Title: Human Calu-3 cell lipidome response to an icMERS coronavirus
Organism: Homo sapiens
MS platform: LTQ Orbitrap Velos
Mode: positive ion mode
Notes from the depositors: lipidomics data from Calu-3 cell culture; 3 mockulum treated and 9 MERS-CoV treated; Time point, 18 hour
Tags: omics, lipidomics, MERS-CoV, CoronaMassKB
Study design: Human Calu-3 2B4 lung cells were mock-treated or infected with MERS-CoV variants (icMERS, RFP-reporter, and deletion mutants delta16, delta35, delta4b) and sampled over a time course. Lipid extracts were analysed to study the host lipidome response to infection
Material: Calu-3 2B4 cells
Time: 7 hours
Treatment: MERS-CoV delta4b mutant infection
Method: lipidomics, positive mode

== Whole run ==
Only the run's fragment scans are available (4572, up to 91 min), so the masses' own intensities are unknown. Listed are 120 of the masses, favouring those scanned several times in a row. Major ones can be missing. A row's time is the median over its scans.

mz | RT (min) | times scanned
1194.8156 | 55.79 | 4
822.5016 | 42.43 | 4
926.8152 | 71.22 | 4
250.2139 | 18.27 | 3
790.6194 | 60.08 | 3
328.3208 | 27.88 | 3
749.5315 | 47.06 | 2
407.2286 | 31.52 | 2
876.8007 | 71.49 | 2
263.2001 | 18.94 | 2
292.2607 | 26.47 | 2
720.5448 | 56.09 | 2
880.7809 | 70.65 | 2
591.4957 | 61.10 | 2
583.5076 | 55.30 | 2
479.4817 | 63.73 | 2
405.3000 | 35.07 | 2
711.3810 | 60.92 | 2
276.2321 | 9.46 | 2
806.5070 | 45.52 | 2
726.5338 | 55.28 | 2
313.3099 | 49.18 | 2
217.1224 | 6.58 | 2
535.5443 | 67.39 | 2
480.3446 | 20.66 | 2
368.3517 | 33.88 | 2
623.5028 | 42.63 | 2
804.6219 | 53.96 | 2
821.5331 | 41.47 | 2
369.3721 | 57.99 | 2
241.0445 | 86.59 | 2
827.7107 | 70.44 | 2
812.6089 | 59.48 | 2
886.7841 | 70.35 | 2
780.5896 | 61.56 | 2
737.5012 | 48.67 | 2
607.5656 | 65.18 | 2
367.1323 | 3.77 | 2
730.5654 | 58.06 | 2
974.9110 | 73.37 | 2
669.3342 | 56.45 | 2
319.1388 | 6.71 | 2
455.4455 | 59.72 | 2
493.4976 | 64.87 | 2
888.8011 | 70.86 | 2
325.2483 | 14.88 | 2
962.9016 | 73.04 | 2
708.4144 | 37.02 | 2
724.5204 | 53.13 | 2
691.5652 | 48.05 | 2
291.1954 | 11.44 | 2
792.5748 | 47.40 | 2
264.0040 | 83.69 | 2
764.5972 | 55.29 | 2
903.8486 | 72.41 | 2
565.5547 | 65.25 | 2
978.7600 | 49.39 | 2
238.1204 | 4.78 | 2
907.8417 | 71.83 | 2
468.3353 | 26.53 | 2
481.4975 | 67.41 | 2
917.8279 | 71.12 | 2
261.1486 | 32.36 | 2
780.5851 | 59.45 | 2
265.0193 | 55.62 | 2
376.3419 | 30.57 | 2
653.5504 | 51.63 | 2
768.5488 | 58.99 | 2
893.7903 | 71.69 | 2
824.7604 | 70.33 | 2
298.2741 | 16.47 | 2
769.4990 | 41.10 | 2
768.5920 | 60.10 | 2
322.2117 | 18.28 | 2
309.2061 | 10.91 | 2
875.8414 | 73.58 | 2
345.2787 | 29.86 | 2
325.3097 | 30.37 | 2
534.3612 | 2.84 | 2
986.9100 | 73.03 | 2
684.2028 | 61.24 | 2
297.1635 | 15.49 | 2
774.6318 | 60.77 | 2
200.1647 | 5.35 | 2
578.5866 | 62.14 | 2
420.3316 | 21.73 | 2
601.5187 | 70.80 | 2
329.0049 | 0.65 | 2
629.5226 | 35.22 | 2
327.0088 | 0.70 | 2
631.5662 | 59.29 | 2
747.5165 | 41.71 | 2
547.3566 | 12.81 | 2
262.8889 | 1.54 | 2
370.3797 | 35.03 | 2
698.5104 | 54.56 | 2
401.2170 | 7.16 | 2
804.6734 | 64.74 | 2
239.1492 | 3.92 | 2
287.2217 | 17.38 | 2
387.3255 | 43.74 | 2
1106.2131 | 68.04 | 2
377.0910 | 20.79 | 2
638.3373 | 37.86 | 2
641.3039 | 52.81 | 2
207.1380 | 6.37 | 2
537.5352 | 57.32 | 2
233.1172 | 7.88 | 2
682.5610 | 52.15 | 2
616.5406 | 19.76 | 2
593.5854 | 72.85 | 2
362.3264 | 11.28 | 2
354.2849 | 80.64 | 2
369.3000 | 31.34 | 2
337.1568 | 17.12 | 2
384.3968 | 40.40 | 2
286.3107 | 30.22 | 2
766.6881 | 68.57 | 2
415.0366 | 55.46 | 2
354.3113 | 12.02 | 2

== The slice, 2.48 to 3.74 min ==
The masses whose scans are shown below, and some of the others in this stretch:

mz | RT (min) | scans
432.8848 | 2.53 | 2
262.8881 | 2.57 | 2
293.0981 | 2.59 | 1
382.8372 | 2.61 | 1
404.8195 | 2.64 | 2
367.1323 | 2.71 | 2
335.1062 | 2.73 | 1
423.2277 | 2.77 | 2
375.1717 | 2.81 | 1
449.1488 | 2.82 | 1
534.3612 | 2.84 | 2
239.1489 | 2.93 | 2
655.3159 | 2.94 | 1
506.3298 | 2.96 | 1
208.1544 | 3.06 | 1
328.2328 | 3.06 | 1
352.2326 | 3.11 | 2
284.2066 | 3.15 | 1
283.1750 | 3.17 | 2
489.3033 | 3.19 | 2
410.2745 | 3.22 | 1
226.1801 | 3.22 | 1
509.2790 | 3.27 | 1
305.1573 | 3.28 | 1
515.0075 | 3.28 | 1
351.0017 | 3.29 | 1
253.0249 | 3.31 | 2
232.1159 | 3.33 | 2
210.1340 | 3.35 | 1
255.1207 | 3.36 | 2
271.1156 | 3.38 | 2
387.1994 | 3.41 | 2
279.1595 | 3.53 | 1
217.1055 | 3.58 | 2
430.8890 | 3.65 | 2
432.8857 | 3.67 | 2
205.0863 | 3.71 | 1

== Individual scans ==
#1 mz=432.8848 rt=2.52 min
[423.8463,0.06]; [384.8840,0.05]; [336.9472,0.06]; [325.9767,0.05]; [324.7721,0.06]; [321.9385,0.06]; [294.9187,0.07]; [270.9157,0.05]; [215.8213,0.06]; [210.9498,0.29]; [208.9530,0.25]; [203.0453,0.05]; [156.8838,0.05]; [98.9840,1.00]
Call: Likely inorganic or metal-containing ion.

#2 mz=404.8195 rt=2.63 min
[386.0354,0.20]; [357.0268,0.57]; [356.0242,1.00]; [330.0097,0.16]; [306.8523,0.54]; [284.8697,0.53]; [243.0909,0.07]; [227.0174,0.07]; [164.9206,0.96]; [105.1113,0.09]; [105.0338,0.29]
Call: Likely inorganic or metal-containing ion. This scan alone may not settle the call.

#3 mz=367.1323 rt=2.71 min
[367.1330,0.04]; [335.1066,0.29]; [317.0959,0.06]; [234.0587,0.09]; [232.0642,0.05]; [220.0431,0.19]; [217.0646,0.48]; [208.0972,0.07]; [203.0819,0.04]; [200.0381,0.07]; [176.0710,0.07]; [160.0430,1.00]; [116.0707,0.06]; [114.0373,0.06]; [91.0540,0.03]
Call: [M+H]+ of C17H22N2O5S, probably COC(=O)C(NC(=O)Cc1ccccc1)C1NC(C(=O)O)C(C)(C)S1. Class: Carboxylic acids and derivatives.
Assigned peaks: 114.0373 C5H8NS+; 116.0707 C5H10NO2+; 160.0430 C6H10NO2S+ (piece *C1NC(C(=O)O)C(C)(C)S1); 176.0710 C10H10NO2+; 200.0381 C8H10NO3S+; 203.0819 C11H11N2O2+; 208.0972 C11H14NO3+ (piece *C(NC(=O)Cc1ccccc1)C(=O)OC); 220.0431 C11H10NO2S+; 232.0642 C9H14NO4S+ (piece *C(C(=O)OC)C1NC(C(=O)O)C(C)(C)S1); 234.0587 C12H12NO2S+; 317.0959 C16H17N2O3S+; 335.1066 C16H19N2O4S+ (loss of CH4O); 367.1330 C17H23N2O5S+ precursor
Candidates for C17H22N2O5S [M+H]+, with the chance of each: COC(=O)C(NC(=O)Cc1ccccc1)C1NC(C(=O)O)C(C)(C)S1, p=0.72; something else, p=0.28

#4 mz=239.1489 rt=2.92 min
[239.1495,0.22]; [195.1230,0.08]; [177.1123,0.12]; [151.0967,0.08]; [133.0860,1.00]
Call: [M+H]+ of C10H22O6; best candidate, uncertain: pentaethylene glycol, OCCOCCOCCOCCOCCO. Class: Organooxygen compounds.
Assigned peaks: 133.0860 C6H13O3+; 151.0967 C6H15O4+ (loss of C4H8O2); 177.1123 C8H17O4+ (loss of C2H6O2); 195.1230 C8H19O5+ (loss of C2H4O); 239.1495 C10H23O6+ precursor
Candidates for C10H22O6 [M+H]+, with the chance of each: pentaethylene glycol, OCCOCCOCCOCCOCCO, p=0.68; something else, p=0.32

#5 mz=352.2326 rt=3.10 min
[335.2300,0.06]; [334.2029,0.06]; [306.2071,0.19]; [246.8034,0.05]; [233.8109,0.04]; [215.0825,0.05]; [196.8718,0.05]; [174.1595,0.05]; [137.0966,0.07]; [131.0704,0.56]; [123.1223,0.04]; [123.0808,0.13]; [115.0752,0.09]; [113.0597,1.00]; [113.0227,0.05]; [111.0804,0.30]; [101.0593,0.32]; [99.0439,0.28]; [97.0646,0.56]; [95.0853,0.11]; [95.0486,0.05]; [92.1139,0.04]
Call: Likely formula C16H30O7 ([M+NH4]+, ion C16H34NO7+).
Assigned peaks: 95.0486 C6H7O+; 95.0853 C7H11+; 97.0646 C6H9O+; 99.0439 C5H7O2+; 101.0593 C5H9O2+; 111.0804 C7H11O+; 113.0227 C5H5O3+; 113.0597 C6H9O2+; 115.0752 C6H11O2+; 123.0808 C8H11O+; 131.0704 C6H11O3+; 137.0966 C9H13O+

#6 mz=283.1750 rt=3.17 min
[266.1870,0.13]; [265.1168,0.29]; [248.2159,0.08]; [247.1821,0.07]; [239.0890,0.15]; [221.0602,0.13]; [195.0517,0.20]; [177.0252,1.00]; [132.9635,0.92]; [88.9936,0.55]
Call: Ion formula C12H27O7+; adduct and structure open. This scan alone may not settle the call. Some main peaks are unassigned, so the spectrum may be mixed.

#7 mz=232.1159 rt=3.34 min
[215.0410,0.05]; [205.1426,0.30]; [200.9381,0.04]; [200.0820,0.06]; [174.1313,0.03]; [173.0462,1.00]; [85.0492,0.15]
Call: Best ion formula, uncertain: C8H19NNaO5+. This ion alone may not settle the call. Some main peaks are unassigned, so the spectrum may be mixed.

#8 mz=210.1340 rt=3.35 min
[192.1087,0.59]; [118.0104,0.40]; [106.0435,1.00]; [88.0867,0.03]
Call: Best ion formula, uncertain: C8H20NO5+. This scan alone may not settle the call. Some main peaks are unassigned, so the spectrum may be mixed.

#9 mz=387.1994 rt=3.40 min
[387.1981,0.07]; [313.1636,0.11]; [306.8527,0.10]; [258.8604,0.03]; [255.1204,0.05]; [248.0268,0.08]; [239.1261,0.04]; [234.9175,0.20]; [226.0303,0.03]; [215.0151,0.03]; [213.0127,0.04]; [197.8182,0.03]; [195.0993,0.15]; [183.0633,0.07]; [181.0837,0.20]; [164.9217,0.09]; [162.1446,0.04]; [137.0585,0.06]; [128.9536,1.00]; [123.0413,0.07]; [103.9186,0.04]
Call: Best ion formula, uncertain: C17H32NaO8+. This scan alone may not settle the call. Some main peaks are unassigned, so the spectrum may be mixed.

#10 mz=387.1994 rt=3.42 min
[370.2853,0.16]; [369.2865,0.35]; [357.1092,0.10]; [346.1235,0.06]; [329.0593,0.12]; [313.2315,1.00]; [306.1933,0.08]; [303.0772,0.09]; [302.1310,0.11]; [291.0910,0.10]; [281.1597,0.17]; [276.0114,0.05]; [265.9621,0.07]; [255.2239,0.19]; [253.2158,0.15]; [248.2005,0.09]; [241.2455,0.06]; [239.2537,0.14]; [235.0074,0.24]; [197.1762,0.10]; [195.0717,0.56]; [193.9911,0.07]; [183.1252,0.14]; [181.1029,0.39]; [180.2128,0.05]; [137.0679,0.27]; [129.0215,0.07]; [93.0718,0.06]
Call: Best ion formula, uncertain: C17H32NaO8+. This scan alone may not settle the call. Some main peaks are unassigned, so the spectrum may be mixed.

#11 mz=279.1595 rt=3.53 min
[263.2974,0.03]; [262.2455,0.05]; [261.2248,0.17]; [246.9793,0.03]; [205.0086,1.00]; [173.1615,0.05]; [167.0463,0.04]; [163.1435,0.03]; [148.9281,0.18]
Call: Best ion formula, uncertain: C16H23O4+. This scan alone may not settle the call. Some main peaks are unassigned, so the spectrum may be mixed.

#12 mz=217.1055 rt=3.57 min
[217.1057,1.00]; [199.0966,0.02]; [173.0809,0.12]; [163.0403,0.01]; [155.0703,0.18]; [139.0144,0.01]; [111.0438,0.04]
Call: [M+H]+ of C10H16O5; best candidate, uncertain: Lactone G (AA-DEG), O=C1CCCCC(=O)OCCOCCO1.
Assigned peaks: 111.0438 C6H7O2+; 155.0703 C8H11O3+ (loss of C2H6O2); 173.0809 C8H13O4+ (loss of C2H4O); 199.0966 C10H15O4+ (loss of H2O); 217.1057 C10H17O5+ precursor
Candidates, with the chance of each: Lactone G (AA-DEG), O=C1CCCCC(=O)OCCOCCO1 as [M+H]+, p=0.64; bis(2-hydroxyethyl) hexanedioate, O=C(CCCCC(=O)OCCO)OCCO as [M+H-H2O]+, p=0.07; 6-[2-(2-hydroxyethoxy)ethoxy]-6-oxohexanoic acid, O=C(O)CCCCC(=O)OCCOCCO as [M+H-H2O]+, p=0.06; something else, p=0.23

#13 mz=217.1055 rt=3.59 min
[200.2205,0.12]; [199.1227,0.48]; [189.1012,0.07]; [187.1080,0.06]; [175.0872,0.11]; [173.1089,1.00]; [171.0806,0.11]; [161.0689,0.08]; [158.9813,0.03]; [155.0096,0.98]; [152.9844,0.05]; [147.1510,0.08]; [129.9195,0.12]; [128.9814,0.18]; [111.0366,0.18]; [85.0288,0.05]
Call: Ion formula C9H14N4NaO+; adduct and structure open. This scan alone may not settle the call. Some main peaks are unassigned, so the spectrum may be mixed.

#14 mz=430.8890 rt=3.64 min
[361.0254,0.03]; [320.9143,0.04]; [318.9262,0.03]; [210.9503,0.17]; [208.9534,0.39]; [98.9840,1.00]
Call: Likely inorganic or metal-containing ion.

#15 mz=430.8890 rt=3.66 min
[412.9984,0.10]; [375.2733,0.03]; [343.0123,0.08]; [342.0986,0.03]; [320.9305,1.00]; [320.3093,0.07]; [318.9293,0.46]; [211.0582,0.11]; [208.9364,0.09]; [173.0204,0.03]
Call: Likely inorganic or metal-containing ion. This scan alone may not settle the call.

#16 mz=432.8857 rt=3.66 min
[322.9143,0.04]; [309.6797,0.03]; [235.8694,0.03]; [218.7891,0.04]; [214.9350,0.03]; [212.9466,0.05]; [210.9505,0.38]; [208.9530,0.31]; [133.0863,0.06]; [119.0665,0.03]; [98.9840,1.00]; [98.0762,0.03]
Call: Likely inorganic or metal-containing ion.

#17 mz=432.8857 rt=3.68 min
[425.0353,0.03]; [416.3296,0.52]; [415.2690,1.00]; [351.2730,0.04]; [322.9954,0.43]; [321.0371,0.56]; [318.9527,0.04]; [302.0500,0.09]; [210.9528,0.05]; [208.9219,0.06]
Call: Likely inorganic or metal-containing ion. This scan alone may not settle the call.

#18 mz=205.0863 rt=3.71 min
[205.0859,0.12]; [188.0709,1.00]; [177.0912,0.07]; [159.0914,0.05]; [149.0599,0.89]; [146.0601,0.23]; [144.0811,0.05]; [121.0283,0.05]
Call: Likely calcium adduct ion: CaC7H16N3Na+.

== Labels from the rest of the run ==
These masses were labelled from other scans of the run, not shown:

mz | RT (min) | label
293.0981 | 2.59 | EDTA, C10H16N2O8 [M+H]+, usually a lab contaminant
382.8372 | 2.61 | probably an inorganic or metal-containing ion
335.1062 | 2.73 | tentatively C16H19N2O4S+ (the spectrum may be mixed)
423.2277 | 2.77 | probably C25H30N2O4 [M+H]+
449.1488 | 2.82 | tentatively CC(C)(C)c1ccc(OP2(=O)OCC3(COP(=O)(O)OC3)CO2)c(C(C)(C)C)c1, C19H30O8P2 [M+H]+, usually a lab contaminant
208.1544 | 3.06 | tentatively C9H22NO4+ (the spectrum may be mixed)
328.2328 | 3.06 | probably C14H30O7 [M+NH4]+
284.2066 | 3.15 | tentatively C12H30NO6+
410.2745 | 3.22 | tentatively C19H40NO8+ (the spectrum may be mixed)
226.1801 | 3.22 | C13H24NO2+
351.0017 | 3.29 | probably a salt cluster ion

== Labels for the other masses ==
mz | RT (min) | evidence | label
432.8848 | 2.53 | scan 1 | probably an inorganic or metal-containing ion
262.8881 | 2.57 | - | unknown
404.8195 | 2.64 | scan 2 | probably an inorganic or metal-containing ion
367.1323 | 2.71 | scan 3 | likely COC(=O)C(NC(=O)Cc1ccccc1)C1NC(C(=O)O)C(C)(C)S1, C17H22N2O5S [M+H]+
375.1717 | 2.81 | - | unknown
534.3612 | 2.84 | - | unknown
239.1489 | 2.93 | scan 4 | tentatively pentaethylene glycol, C10H22O6 [M+H]+, usually a lab contaminant
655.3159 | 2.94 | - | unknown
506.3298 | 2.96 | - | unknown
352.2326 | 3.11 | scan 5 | probably C16H30O7 [M+NH4]+
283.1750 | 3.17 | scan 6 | probably C12H27O7+ (the spectrum may be mixed)
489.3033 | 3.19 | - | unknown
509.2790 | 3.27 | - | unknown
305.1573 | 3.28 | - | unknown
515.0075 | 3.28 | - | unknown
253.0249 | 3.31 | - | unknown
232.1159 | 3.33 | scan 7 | tentatively C8H19NNaO5+ (the spectrum may be mixed)
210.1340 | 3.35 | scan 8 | tentatively C8H20NO5+ (the spectrum may be mixed)
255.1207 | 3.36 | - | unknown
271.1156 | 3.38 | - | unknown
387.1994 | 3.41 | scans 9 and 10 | tentatively C17H32NaO8+ (the spectrum may be mixed)
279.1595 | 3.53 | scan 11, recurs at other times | tentatively C16H23O4+ (the spectrum may be mixed) (perhaps background, or a peak's tail)
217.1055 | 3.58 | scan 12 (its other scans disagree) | tentatively Lactone G (AA-DEG), C10H16O5 [M+H]+, usually a lab contaminant
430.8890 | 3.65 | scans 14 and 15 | probably an inorganic or metal-containing ion
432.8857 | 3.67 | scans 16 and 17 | probably an inorganic or metal-containing ion
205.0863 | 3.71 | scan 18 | probably a calcium adduct ion